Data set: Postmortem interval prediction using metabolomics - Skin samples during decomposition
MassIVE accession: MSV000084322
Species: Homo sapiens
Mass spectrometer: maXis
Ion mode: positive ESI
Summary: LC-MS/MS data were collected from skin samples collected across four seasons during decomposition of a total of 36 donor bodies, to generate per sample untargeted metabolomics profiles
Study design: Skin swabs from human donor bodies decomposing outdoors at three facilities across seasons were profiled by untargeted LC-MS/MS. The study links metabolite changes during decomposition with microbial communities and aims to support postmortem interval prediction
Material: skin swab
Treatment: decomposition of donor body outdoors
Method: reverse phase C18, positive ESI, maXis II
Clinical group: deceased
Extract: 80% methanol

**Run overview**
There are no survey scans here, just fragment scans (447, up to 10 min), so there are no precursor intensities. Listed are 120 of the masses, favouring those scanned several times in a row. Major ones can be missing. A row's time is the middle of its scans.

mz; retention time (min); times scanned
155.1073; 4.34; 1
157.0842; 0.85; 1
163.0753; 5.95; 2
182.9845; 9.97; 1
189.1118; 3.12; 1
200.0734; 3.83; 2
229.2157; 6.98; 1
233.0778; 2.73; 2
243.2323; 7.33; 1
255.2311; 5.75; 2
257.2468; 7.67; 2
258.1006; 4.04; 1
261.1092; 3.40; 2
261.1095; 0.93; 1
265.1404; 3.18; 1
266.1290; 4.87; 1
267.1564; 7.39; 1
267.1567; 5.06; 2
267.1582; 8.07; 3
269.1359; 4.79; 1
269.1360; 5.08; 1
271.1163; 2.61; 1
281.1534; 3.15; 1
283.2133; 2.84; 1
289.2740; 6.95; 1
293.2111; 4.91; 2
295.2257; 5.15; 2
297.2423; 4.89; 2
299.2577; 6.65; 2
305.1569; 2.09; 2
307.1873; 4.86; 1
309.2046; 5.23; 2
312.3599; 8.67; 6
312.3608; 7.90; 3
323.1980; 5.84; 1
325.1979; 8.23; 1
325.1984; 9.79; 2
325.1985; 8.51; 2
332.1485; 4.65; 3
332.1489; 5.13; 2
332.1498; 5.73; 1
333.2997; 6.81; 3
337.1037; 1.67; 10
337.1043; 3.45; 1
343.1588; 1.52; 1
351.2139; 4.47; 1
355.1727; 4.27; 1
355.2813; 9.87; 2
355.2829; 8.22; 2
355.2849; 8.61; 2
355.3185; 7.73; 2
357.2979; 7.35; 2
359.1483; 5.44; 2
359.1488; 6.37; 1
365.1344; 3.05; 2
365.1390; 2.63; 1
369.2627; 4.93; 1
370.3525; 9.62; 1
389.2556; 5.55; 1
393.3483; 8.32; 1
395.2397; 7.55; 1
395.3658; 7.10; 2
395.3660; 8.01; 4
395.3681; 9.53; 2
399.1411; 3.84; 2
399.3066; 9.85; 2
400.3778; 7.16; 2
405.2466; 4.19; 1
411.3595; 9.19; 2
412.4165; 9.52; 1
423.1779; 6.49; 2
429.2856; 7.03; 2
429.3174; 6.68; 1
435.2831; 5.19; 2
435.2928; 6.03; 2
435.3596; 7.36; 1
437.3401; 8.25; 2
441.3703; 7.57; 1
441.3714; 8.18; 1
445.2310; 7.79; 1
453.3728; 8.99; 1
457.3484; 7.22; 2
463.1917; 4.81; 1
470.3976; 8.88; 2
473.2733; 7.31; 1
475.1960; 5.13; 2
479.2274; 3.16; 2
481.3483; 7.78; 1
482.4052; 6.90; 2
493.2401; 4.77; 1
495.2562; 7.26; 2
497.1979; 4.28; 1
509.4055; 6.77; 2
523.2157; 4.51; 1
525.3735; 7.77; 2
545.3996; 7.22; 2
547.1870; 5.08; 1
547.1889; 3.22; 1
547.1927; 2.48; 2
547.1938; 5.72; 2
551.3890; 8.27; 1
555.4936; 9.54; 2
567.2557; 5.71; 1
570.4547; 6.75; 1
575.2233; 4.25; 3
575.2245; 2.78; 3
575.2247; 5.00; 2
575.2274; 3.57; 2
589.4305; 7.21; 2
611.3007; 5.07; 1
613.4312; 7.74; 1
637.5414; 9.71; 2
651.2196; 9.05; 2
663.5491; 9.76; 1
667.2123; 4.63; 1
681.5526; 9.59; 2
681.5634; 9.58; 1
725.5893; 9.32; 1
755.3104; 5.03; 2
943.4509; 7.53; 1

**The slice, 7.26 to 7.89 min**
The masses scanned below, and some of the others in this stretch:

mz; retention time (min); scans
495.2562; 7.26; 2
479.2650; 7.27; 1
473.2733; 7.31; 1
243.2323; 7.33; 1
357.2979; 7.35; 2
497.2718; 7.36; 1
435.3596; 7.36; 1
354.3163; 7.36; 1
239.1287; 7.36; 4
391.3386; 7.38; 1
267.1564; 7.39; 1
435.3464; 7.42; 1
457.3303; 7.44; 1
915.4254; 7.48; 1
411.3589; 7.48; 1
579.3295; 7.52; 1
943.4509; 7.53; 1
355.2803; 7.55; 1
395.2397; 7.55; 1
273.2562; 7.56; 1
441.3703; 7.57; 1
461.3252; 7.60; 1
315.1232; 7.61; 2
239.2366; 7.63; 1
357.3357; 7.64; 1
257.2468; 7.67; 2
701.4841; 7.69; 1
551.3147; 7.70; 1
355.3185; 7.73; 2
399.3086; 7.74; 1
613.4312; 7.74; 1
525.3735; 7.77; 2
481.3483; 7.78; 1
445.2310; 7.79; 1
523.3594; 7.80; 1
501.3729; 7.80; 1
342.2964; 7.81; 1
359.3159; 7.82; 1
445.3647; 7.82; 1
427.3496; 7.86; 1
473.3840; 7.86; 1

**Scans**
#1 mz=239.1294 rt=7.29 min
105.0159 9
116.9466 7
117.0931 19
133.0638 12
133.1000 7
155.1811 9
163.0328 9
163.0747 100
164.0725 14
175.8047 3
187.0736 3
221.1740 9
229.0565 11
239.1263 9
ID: C13H19O4+; most likely C13H18O4 as [M+H]+. No structure assigned. Likely class: Benzene and substituted derivatives. A better scan would help confirm this.
Candidates for C13H18O4 [M+H]+, with the chance of each:
- 1-(2-hydroxypropoxy)propan-2-yl benzoate, CC(O)COCC(C)OC(=O)c1ccccc1: 29%
- 3-(3-hydroxypropoxy)propyl benzoate, O=C(OCCCOCCCO)c1ccccc1: 10%
- 2-(2-hydroxypropoxy)propyl benzoate, CC(O)COC(C)COC(=O)c1ccccc1: 5%
- 1-(1-hydroxypropan-2-yloxy)propan-2-yl benzoate, CC(CO)OCC(C)OC(=O)c1ccccc1: 5%
- 2-(1-hydroxypropan-2-yloxy)propyl benzoate, CC(CO)OC(C)COC(=O)c1ccccc1: 3%
- not listed: 48%
Peaks:
- 133.0638 = C9H9O+ (loss of C4H10O3)
- 133.1000 = C10H13+ (loss of C3H6O4)
- 163.0747 = C10H11O2+ (loss of C3H8O2)
- 239.1263 = C13H19O4+ (precursor)

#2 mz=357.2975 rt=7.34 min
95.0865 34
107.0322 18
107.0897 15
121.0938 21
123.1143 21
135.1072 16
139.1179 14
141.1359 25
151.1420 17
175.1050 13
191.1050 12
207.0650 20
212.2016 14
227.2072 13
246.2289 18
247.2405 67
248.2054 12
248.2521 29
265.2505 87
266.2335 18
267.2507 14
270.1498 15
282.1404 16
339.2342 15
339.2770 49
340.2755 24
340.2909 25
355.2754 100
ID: The ion is C21H41O4+. A better scan would help confirm this. Much of the strong signal is not assigned to this ion.

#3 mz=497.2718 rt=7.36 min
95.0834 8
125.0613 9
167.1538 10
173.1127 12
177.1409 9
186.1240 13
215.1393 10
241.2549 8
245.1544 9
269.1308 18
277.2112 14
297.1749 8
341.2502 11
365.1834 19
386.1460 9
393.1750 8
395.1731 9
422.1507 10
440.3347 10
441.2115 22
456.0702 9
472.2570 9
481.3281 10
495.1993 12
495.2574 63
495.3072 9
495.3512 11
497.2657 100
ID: Losses from the precursor: C4H8 to 441.2115. Low-mass fragments fit 125.0613 C7H9O2+. Formula: undetermined. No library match.

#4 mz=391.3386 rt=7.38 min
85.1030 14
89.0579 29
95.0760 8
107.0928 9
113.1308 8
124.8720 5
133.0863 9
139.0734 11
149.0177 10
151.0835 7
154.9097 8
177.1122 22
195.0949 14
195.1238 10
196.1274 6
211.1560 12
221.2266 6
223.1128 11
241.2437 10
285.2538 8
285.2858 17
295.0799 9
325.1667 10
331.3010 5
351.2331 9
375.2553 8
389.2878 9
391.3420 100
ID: Tentative composition C22H47O5+. A better scan would help confirm this.

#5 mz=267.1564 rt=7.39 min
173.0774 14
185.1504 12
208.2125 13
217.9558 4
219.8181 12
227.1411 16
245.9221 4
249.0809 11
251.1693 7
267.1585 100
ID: Tentative composition C15H23O4+. A better scan would help confirm this.

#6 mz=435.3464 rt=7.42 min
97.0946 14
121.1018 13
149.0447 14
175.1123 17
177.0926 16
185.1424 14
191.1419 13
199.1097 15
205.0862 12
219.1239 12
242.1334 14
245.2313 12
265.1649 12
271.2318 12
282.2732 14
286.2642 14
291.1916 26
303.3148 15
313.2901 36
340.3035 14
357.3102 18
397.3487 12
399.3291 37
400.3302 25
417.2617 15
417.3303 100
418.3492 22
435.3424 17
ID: Tentative composition C27H47O4+.

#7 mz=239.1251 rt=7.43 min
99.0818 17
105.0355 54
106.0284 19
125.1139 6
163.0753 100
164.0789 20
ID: C13H19O4+; most likely C13H18O4 as [M+H]+. No structure assigned. Likely class: Benzene and substituted derivatives. A better scan would help confirm this.
Peaks:
- 99.0818 = C6H11O+ (loss of C7H8O3)
- 163.0753 = C10H11O2+ (loss of C3H8O2)

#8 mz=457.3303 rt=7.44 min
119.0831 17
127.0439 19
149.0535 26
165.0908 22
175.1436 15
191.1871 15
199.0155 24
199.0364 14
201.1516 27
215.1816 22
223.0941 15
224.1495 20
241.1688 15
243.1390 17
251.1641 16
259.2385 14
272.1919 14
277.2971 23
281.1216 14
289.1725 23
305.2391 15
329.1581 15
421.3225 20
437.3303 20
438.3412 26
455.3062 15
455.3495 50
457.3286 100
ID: Tentative composition C27H46NaO4+. This ion alone may not settle the call. Much of the strong signal is not assigned to this ion.

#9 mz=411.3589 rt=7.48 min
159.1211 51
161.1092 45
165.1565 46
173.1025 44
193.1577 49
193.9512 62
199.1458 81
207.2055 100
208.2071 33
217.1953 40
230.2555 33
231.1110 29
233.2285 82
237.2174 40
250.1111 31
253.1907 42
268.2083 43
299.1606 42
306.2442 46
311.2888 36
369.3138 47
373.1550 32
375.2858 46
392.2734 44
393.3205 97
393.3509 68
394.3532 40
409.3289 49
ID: Tentative composition C29H47O+. This spectrum alone may not be enough to confirm it. Much of the strong signal is not assigned to this ion.

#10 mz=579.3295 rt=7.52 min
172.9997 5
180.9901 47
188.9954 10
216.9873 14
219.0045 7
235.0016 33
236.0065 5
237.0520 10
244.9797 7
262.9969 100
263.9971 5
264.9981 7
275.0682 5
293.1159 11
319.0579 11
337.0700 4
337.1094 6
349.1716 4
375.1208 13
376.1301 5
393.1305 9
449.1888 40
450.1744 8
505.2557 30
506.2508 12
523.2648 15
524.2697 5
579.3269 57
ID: Tentative composition C28H52O10P+.

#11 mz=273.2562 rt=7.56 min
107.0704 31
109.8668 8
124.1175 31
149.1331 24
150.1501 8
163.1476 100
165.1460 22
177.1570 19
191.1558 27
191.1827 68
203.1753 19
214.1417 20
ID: The ion is C20H33+.

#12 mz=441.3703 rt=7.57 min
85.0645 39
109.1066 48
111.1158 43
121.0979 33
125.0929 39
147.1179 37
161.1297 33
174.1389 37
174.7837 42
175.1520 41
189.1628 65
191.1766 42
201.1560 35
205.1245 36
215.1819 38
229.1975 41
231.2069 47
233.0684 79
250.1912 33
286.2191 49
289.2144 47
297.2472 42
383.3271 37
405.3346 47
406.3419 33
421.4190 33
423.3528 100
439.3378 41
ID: Tentative composition C30H49O2+. A better scan would help confirm this. Much of the strong signal is not assigned to this ion.

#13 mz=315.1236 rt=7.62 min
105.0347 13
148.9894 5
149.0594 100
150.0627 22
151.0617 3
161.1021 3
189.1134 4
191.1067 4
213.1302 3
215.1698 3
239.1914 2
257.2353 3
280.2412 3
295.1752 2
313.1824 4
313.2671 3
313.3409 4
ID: [M+H]+ of C18H18O5, probably Diethylene glycol dibenzoate, O=C(OCCOCCOC(=O)c1ccccc1)c1ccccc1.
Candidates for C18H18O5 [M+H]+, with the chance of each:
- Diethylene glycol dibenzoate, O=C(OCCOCCOC(=O)c1ccccc1)c1ccccc1: 86%
- not listed: 14%
Peaks:
- 105.0347 = C7H5O+ benzoyl
- 149.0594 = C9H9O2+ (piece *CCOC(=O)c1ccccc1)
- 191.1067 = C12H15O2+ (loss of C6H4O3)

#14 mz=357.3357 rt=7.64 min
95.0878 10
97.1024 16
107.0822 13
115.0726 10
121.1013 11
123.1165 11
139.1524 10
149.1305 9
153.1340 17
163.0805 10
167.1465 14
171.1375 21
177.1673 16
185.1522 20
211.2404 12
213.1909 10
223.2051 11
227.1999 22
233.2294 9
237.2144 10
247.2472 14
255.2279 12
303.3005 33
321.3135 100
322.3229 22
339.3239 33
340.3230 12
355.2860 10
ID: Tentative composition C22H45O3+.
Peaks:
- 97.1024 = C7H13+
- 121.1013 = C9H13+
- 123.1165 = C9H15+
- 171.1375 = C10H19O2+ (loss of C12H26O)
- 185.1522 = C11H21O2+ (loss of C11H24O)
- 211.2404 = C15H31+ (loss of C7H14O3)
- 227.1999 = C14H27O2+ (loss of C8H18O)
- 321.3135 = C22H41O+ (loss of 2 H2O)
- 339.3239 = C22H43O2+ (loss of H2O)

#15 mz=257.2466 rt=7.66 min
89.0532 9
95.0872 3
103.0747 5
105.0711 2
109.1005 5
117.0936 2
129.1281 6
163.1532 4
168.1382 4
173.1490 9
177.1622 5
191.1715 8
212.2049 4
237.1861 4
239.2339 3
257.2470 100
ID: Tentative composition C16H33O2+.

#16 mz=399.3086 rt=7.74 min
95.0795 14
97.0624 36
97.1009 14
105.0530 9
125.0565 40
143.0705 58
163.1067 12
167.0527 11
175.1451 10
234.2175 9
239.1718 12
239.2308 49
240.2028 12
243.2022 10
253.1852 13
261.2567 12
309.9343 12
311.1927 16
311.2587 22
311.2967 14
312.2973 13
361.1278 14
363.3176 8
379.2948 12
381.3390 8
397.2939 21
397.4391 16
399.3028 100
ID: Low-mass fragments fit 163.1067 C6H15N2O3+, 105.0530 C4H9O3+, 97.1009 C7H13+. Formula: undetermined. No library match.

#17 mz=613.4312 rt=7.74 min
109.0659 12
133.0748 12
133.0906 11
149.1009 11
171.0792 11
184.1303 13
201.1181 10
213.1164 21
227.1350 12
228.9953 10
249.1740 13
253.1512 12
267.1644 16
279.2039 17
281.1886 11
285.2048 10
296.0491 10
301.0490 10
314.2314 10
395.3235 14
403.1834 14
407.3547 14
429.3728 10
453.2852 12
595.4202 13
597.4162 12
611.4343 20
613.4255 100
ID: Tentative composition C32H62NaO9+. This ion alone may not settle the call.

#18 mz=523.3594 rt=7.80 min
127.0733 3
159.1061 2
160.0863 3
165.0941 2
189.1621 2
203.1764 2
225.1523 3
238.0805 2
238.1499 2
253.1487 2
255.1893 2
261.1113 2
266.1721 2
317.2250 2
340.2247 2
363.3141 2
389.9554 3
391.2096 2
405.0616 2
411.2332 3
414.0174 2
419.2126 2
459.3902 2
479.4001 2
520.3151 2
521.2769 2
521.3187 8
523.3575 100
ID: The ion is C28H52NaO7+. This ion alone may not settle the call.

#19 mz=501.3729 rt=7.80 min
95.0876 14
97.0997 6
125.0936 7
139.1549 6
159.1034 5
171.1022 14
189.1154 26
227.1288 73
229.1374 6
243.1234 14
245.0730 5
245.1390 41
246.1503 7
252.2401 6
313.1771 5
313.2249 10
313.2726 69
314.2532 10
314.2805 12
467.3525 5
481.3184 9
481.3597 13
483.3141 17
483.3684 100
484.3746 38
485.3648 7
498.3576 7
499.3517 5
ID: Tentative composition C28H53O7+.
Peaks:
- 97.0997 = C7H13+
- 159.1034 = C8H15O3+
- 171.1022 = C9H15O3+
- 227.1288 = C12H19O4+
- 243.1234 = C12H19O5+
- 245.1390 = C12H21O5+
- 313.2726 = C19H37O3+ (loss of C9H16O4)
- 483.3684 = C28H51O6+ (loss of H2O)

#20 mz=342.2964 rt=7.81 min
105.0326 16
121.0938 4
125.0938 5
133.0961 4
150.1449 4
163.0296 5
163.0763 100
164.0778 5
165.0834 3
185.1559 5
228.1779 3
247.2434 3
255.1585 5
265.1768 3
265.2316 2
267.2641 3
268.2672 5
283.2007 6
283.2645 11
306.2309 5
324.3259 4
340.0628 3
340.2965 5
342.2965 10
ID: Formula candidates: C20H40NO3+ 0.21. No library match.

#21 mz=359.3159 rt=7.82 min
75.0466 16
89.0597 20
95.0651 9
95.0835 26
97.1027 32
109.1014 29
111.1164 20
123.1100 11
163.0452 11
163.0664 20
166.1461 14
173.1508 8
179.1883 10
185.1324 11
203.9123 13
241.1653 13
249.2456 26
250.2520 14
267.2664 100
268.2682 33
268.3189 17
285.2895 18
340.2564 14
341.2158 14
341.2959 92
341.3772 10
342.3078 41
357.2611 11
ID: Tentative composition C21H43O4+. Much of the strong signal is not assigned to this ion.

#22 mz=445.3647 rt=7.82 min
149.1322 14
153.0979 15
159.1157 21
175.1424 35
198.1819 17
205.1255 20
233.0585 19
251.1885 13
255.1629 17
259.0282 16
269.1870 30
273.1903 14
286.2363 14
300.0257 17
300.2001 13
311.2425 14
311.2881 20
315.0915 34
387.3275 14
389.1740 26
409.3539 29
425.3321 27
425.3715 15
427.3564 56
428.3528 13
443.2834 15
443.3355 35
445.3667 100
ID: Tentative composition C29H49O3+. Much of the strong signal is not assigned to this ion.

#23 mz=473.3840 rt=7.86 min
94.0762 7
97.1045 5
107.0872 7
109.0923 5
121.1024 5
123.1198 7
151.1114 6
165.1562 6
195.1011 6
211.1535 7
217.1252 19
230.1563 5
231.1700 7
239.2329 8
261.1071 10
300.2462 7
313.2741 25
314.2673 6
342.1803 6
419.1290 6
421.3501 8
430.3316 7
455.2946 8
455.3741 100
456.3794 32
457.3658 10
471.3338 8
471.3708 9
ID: Tentative composition C27H53O6+.
Peaks:
- 107.0872 = C8H11+
- 121.1024 = C9H13+
- 151.1114 = C10H15O+
- 195.1011 = C11H15O3+
- 313.2741 = C19H37O3+ (loss of C8H16O3)
- 421.3501 = C23H49O6+ (loss of C4H4)
- 455.3741 = C27H51O5+ (loss of H2O)

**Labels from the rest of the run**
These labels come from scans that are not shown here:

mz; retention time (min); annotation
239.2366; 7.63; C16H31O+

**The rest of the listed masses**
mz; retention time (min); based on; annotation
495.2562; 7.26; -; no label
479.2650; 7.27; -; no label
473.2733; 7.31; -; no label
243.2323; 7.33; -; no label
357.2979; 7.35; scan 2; probably C21H41O4+ (the spectrum may be mixed)
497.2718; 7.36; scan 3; no label
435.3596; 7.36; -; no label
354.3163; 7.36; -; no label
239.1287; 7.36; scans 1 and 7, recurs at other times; probably C13H18O4 [M+H]+ (perhaps background, or a peak's tail)
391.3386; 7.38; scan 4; tentatively C22H47O5+
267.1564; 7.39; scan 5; tentatively C15H23O4+
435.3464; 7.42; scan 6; tentatively C27H47O4+
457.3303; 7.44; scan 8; tentatively C27H46NaO4+ (the spectrum may be mixed)
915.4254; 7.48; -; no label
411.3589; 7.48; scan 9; tentatively C29H47O+ (the spectrum may be mixed)
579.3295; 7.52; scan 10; tentatively C28H52O10P+
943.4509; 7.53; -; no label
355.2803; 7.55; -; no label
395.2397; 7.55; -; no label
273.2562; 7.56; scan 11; probably C20H33+
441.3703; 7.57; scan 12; tentatively C30H49O2+ (the spectrum may be mixed)
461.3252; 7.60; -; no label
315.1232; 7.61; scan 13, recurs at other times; likely Diethylene glycol dibenzoate, C18H18O5 [M+H]+, usually a lab contaminant (perhaps background, or a peak's tail)
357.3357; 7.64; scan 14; tentatively C22H45O3+
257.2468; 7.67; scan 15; tentatively C16H33O2+
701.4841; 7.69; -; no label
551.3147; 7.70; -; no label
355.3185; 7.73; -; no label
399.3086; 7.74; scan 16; no label
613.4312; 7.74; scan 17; tentatively C32H62NaO9+
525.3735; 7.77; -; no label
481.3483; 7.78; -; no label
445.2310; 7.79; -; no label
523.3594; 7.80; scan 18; probably C28H52NaO7+
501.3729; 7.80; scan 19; tentatively C28H53O7+
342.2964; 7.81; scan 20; no label
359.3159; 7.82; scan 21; tentatively C21H43O4+ (the spectrum may be mixed)
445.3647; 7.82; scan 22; tentatively C29H49O3+ (the spectrum may be mixed)
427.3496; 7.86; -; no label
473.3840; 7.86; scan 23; tentatively C27H53O6+